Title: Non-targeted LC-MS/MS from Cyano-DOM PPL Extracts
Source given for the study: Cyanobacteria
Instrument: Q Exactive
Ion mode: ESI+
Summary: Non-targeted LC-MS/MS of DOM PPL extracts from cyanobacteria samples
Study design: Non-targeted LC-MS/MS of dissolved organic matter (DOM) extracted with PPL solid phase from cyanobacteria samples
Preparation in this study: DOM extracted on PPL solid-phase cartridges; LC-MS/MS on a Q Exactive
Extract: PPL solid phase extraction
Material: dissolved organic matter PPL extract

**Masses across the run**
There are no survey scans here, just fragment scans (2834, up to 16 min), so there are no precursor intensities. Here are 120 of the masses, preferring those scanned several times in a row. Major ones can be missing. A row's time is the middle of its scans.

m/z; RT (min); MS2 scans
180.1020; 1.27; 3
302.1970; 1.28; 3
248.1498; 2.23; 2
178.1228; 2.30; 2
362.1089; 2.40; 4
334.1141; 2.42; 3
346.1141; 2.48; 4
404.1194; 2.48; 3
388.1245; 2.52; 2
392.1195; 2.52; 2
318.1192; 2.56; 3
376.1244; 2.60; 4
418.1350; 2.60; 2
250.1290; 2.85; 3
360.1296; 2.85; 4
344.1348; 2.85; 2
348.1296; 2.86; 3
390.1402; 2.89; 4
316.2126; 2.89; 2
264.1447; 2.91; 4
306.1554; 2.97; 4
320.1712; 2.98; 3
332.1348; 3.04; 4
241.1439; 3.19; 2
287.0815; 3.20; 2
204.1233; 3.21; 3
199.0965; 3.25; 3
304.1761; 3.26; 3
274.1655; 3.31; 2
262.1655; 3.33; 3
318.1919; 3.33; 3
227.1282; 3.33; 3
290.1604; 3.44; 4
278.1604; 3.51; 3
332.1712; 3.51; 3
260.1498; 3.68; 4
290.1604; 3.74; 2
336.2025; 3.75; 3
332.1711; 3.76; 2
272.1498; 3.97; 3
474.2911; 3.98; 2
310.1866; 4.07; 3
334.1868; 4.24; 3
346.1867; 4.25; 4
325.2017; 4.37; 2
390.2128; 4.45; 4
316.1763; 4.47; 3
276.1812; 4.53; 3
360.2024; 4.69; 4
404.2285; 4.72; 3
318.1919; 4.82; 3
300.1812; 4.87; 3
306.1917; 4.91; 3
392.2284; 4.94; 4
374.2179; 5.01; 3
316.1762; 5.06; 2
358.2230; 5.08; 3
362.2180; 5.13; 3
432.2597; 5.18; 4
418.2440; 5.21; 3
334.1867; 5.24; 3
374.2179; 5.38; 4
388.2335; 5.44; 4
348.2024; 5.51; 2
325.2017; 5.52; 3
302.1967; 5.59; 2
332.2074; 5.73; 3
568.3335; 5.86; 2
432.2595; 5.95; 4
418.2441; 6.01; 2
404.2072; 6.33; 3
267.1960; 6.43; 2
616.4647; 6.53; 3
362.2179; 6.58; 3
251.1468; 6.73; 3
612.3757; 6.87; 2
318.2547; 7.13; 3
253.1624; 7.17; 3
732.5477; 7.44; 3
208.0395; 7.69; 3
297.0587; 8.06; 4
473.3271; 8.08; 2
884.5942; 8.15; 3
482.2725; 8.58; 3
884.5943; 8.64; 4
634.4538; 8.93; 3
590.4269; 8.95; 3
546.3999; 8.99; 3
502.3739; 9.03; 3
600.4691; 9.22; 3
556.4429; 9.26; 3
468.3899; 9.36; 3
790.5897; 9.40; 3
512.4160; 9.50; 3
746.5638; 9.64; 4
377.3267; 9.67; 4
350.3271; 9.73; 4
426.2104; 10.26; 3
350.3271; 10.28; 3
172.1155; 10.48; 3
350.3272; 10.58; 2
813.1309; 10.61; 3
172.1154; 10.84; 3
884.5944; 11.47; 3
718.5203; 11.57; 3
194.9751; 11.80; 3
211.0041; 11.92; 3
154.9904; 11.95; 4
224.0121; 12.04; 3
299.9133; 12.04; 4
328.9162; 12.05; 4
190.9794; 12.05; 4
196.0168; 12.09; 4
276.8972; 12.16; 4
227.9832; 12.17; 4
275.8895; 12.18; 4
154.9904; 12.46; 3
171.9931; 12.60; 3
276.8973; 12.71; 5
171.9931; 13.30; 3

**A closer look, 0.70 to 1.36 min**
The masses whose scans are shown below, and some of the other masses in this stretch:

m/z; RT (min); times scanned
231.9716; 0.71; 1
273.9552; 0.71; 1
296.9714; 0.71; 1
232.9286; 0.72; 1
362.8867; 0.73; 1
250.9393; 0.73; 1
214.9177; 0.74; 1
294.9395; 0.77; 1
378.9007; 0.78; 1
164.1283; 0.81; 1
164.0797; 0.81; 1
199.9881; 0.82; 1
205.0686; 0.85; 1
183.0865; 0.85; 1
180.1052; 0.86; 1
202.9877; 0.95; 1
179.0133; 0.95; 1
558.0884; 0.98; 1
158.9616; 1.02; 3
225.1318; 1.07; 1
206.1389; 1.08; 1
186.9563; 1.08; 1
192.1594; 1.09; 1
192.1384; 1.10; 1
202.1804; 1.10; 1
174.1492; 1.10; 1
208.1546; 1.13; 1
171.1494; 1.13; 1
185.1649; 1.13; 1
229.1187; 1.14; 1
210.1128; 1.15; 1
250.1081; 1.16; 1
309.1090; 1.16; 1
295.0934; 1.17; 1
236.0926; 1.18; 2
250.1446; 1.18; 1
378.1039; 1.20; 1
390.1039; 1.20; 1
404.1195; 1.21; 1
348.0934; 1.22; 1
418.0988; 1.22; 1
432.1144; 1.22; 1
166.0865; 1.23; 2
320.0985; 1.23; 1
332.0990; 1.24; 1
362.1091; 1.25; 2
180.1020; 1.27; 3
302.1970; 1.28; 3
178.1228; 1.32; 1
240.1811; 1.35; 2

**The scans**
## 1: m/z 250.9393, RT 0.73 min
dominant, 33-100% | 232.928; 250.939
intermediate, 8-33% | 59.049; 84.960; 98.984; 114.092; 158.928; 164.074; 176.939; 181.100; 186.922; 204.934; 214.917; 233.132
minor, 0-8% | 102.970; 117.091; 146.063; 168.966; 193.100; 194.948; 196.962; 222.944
Likely inorganic or metal-containing ion. Confidence 0.80.

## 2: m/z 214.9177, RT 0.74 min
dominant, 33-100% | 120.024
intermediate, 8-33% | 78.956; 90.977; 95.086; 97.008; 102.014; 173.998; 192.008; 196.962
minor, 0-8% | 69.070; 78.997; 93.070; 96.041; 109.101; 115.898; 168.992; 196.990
Likely inorganic or metal-containing ion. This scan alone may not settle the call. Confidence 0.78.

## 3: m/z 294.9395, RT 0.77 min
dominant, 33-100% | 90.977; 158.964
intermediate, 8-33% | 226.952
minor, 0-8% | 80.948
Likely salt cluster ion. Confidence 0.80.

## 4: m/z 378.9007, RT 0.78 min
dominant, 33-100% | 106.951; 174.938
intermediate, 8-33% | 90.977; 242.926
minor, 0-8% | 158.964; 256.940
Likely inorganic or metal-containing ion. Confidence 0.80.

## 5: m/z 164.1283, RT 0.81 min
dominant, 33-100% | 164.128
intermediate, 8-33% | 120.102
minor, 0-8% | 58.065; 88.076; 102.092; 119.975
[M]+ of C7H18NO3, probably tris(2-hydroxyethyl)-methylazanium, C[N+](CCO)(CCO)CCO. Confidence 0.75. Class: Organonitrogen compounds.
Fragment ions: 58.065 C3H8N+ | 88.076 C4H10NO+ (C3H8O2 lost) | 102.092 C5H12NO+ (C2H6O2 lost) | 120.102 C5H14NO2+ (C2H4O lost) | 164.128 C7H18NO3+ precursor
Structure candidates for C7H18NO3 [M]+, most likely first: tris(2-hydroxyethyl)-methylazanium, C[N+](CCO)(CCO)CCO, p=0.75 | none of these, p=0.25

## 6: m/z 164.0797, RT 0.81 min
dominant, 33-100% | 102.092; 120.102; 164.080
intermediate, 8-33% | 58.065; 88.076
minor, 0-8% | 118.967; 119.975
By mass alone: 88.076 C4H10NO+, 58.065 C3H8N+. Formula: undetermined. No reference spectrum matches.

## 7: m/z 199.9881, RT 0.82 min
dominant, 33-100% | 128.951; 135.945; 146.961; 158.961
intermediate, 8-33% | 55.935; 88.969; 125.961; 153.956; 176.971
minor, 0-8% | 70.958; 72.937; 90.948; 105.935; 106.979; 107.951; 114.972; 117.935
Likely inorganic or metal-containing ion. Confidence 0.80.

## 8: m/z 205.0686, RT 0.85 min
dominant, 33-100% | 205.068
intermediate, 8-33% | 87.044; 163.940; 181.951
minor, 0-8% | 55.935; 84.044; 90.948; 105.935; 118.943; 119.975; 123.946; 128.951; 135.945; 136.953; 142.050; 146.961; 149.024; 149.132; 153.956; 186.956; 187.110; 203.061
Ion formula C6H14NaO6+; adduct and structure open. Another ion of the same compound would help confirm this.

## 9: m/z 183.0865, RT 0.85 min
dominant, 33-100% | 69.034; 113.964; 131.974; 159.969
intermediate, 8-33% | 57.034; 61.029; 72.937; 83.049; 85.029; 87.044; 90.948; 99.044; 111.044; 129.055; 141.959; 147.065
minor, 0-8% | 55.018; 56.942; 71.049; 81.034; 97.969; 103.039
Ion formula C6H15O6+; adduct and structure open. Much of the strong signal is not assigned to this ion.

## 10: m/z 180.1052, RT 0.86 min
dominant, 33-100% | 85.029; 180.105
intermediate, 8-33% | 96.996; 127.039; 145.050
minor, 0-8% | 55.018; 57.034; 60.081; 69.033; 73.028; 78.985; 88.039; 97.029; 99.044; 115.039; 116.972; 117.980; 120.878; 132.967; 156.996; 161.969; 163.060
By mass alone: 60.081 C3H10N+. Formula: undetermined. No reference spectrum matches.

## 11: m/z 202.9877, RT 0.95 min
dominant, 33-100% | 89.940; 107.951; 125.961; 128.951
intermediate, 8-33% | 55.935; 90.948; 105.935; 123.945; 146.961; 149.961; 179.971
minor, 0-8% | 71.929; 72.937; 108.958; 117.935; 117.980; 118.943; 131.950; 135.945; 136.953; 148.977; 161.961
Likely inorganic or metal-containing ion. Confidence 0.80.

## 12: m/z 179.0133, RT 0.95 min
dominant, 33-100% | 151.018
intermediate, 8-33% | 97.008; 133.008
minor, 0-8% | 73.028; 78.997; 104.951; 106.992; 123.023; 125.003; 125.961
Precursor loses CO to 151.018, CH2O2 to 133.008. Formula: undetermined. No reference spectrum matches.

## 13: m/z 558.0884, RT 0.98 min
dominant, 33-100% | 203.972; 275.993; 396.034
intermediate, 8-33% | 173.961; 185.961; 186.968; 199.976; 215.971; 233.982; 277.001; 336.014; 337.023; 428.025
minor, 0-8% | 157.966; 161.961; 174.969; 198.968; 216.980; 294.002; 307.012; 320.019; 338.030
Precursor loses C6H10O5 to 396.034, C12H20O10 to 233.982. Formula: undetermined. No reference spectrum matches.

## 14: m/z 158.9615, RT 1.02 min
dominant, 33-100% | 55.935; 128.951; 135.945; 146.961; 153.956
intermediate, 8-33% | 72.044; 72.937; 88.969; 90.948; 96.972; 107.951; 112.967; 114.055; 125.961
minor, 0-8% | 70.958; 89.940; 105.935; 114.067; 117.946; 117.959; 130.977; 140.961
Likely salt cluster ion. Confidence 0.80.

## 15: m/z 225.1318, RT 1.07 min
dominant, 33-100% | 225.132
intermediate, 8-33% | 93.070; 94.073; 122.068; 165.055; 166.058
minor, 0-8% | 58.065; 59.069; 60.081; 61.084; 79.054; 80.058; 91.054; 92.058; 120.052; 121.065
Ion formula C12H18NO3+; adduct and structure open. The selected precursor is its M+1 isotope peak.

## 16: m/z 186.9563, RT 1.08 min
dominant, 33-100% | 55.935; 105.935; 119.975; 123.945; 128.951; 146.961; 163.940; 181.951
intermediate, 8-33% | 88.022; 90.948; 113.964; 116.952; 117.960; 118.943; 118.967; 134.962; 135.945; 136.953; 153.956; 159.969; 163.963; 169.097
Likely inorganic or metal-containing ion. Confidence 0.80.

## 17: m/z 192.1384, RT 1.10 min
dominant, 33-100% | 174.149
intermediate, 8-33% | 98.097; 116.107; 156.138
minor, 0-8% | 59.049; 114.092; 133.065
Ion formula probably C12H18NO+. This scan alone may not settle the call.

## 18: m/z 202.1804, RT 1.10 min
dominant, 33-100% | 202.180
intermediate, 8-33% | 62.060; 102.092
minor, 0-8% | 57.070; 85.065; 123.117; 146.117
[M+H]+ of C11H23NO2, probably 4-Hydroxy-1-(2-hydroxyethyl)-2,2,6,6-tetramethylpiperidine, CC1(C)CC(O)CC(C)(C)N1CCO. Confidence 0.78. Class: Piperidines.
Fragment ions: 62.060 C2H8NO+ | 85.065 C5H9O+ | 102.092 C5H12NO+ | 123.117 C9H15+ | 202.180 C11H24NO2+ precursor
Structure candidates for C11H23NO2 [M+H]+, most likely first: 4-Hydroxy-1-(2-hydroxyethyl)-2,2,6,6-tetramethylpiperidine, CC1(C)CC(O)CC(C)(C)N1CCO, p=0.78 | 1-(2-hydroxyethyl)-2,2,5,6-tetramethylpiperidin-4-ol, CC1C(O)CC(C)(C)N(CCO)C1C, p=0.04 | 1-(2-hydroxyethyl)-2,2,5,5-tetramethylpiperidin-4-ol, CC1(C)CN(CCO)C(C)(C)CC1O, p=0.04 | none of these, p=0.14

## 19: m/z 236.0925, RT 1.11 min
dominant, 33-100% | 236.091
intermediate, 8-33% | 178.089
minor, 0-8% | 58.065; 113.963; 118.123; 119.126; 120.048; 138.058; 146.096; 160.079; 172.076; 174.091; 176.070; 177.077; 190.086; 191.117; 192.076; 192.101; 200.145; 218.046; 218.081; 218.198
Likely formula C12H13NO4 ([M+H]+, ion C12H14NO4+).

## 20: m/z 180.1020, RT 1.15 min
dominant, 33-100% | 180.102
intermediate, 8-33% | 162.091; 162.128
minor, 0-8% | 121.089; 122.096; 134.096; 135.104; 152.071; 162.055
Ion formula C10H14NO2+; adduct and structure open. This scan alone may not settle the call.

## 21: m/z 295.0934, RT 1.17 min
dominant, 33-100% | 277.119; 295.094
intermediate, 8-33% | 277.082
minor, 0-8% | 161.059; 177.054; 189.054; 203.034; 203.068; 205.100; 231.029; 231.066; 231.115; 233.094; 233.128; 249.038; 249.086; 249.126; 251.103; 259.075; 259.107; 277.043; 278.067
Precursor loses NH3 to 278.067, H2O to 277.082, CO2 to 251.103. Formula: undetermined. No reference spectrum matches.

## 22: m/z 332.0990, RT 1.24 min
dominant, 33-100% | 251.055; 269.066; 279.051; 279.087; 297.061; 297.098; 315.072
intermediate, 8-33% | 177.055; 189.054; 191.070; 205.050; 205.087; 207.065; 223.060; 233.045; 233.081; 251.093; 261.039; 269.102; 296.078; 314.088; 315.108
Likely formula C13H14O9 ([M+NH4]+, ion C13H18NO9+). Confidence 0.87.
Fragment ions: 177.055 C10H9O3+ | 189.054 C11H9O3+ | 191.070 C11H11O3+ | 205.050 C11H9O4+ | 205.087 C12H13O3+ | 207.065 C11H11O4+ | 223.060 C11H11O5+ | 233.045 C12H9O5+ | 251.055 C12H11O6+ | 261.039 C13H9O6+ | 269.066 C12H13O7+ (CH5NO2 lost) | 279.051 C13H11O7+ (2 H2O + NH3 lost) | 296.078 C13H14NO7+ (2 H2O lost) | 297.061 C13H13O8+ (H2O + NH3 lost) | 314.088 C13H16NO8+ (H2O lost) | 315.072 C13H15O9+ (NH3 lost)

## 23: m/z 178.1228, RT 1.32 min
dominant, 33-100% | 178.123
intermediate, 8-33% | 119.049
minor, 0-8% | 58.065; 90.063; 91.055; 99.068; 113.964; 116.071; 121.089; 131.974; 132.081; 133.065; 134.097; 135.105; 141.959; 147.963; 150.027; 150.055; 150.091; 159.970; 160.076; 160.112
Likely formula C11H15NO ([M+H]+, ion C11H16NO+). Confidence 0.89.
Fragment ions: 58.065 C3H8N+ | 91.055 C7H7+ (C4H9NO lost) | 119.049 C8H7O+ (C3H9N lost) | 121.089 C8H11N+• | 132.081 C9H10N+ (C2H6O lost) | 133.065 C9H9O+ (C2H7N lost) | 134.097 C9H12N+ (C2H4O lost) | 135.105 C9H13N+• | 150.091 C9H12NO+ (C2H4 lost) | 160.112 C11H14N+ (H2O lost) | 178.123 C11H16NO+ precursor

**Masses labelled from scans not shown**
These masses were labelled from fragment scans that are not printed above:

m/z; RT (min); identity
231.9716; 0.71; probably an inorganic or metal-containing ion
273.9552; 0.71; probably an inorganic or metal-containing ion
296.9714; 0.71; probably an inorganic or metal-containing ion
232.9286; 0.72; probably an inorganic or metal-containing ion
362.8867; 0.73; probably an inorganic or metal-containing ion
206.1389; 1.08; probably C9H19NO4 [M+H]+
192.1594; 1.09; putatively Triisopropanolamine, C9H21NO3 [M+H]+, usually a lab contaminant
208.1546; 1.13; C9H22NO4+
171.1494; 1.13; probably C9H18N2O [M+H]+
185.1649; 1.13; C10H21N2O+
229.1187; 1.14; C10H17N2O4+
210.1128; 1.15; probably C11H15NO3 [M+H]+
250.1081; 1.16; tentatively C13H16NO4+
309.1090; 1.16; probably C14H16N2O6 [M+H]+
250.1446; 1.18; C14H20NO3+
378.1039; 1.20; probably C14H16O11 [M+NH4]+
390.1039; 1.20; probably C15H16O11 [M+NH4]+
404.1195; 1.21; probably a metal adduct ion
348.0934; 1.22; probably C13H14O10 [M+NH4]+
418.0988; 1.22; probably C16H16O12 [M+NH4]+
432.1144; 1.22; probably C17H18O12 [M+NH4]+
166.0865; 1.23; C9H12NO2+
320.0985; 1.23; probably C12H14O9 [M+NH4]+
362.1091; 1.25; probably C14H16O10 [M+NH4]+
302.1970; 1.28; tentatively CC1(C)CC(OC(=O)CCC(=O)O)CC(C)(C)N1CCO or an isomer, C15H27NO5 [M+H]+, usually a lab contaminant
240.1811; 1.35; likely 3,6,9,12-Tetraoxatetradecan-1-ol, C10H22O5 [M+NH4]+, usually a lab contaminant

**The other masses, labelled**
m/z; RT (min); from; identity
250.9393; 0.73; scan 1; probably an inorganic or metal-containing ion
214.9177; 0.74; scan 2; probably an inorganic or metal-containing ion
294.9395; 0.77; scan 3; probably a salt cluster ion
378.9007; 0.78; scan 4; probably an inorganic or metal-containing ion
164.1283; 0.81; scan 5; likely tris(2-hydroxyethyl)-methylazanium, C7H18NO3 [M]+, usually a lab contaminant
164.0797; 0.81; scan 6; unlabelled
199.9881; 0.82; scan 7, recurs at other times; probably an inorganic or metal-containing ion (perhaps background, or a peak's tail)
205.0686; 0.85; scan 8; probably C6H14NaO6+
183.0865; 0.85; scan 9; probably C6H15O6+ (the spectrum may be mixed)
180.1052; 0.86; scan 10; unlabelled
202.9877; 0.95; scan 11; probably an inorganic or metal-containing ion
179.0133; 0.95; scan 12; unlabelled
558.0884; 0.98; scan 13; unlabelled
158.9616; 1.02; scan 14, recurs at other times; probably a salt cluster ion (perhaps background, or a peak's tail)
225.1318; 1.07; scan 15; perhaps an isotope peak of C12H18NO3+
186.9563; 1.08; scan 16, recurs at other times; probably an inorganic or metal-containing ion (perhaps background, or a peak's tail)
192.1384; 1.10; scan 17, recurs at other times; tentatively C12H18NO+ (perhaps background, or a peak's tail)
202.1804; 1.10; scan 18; likely 4-Hydroxy-1-(2-hydroxyethyl)-2,2,6,6-tetramethylpiperidine, C11H23NO2 [M+H]+, usually a lab contaminant
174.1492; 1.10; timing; probably [M+H-H2O]+ of the molecule that gives 192.1594 (putatively Triisopropanolamine), usually a lab contaminant
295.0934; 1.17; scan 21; unlabelled
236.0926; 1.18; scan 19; probably C12H13NO4 [M+H]+
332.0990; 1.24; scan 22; probably C13H14O9 [M+NH4]+
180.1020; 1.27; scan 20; probably C10H14NO2+
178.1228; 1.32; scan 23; probably C11H15NO [M+H]+

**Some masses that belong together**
- At 1.09 min, 2 masses probably come from one molecule, putatively Triisopropanolamine (C9H21NO3), usually a lab contaminant: 192.1594 [M+H]+ and 174.1492 [M+H-H2O]+.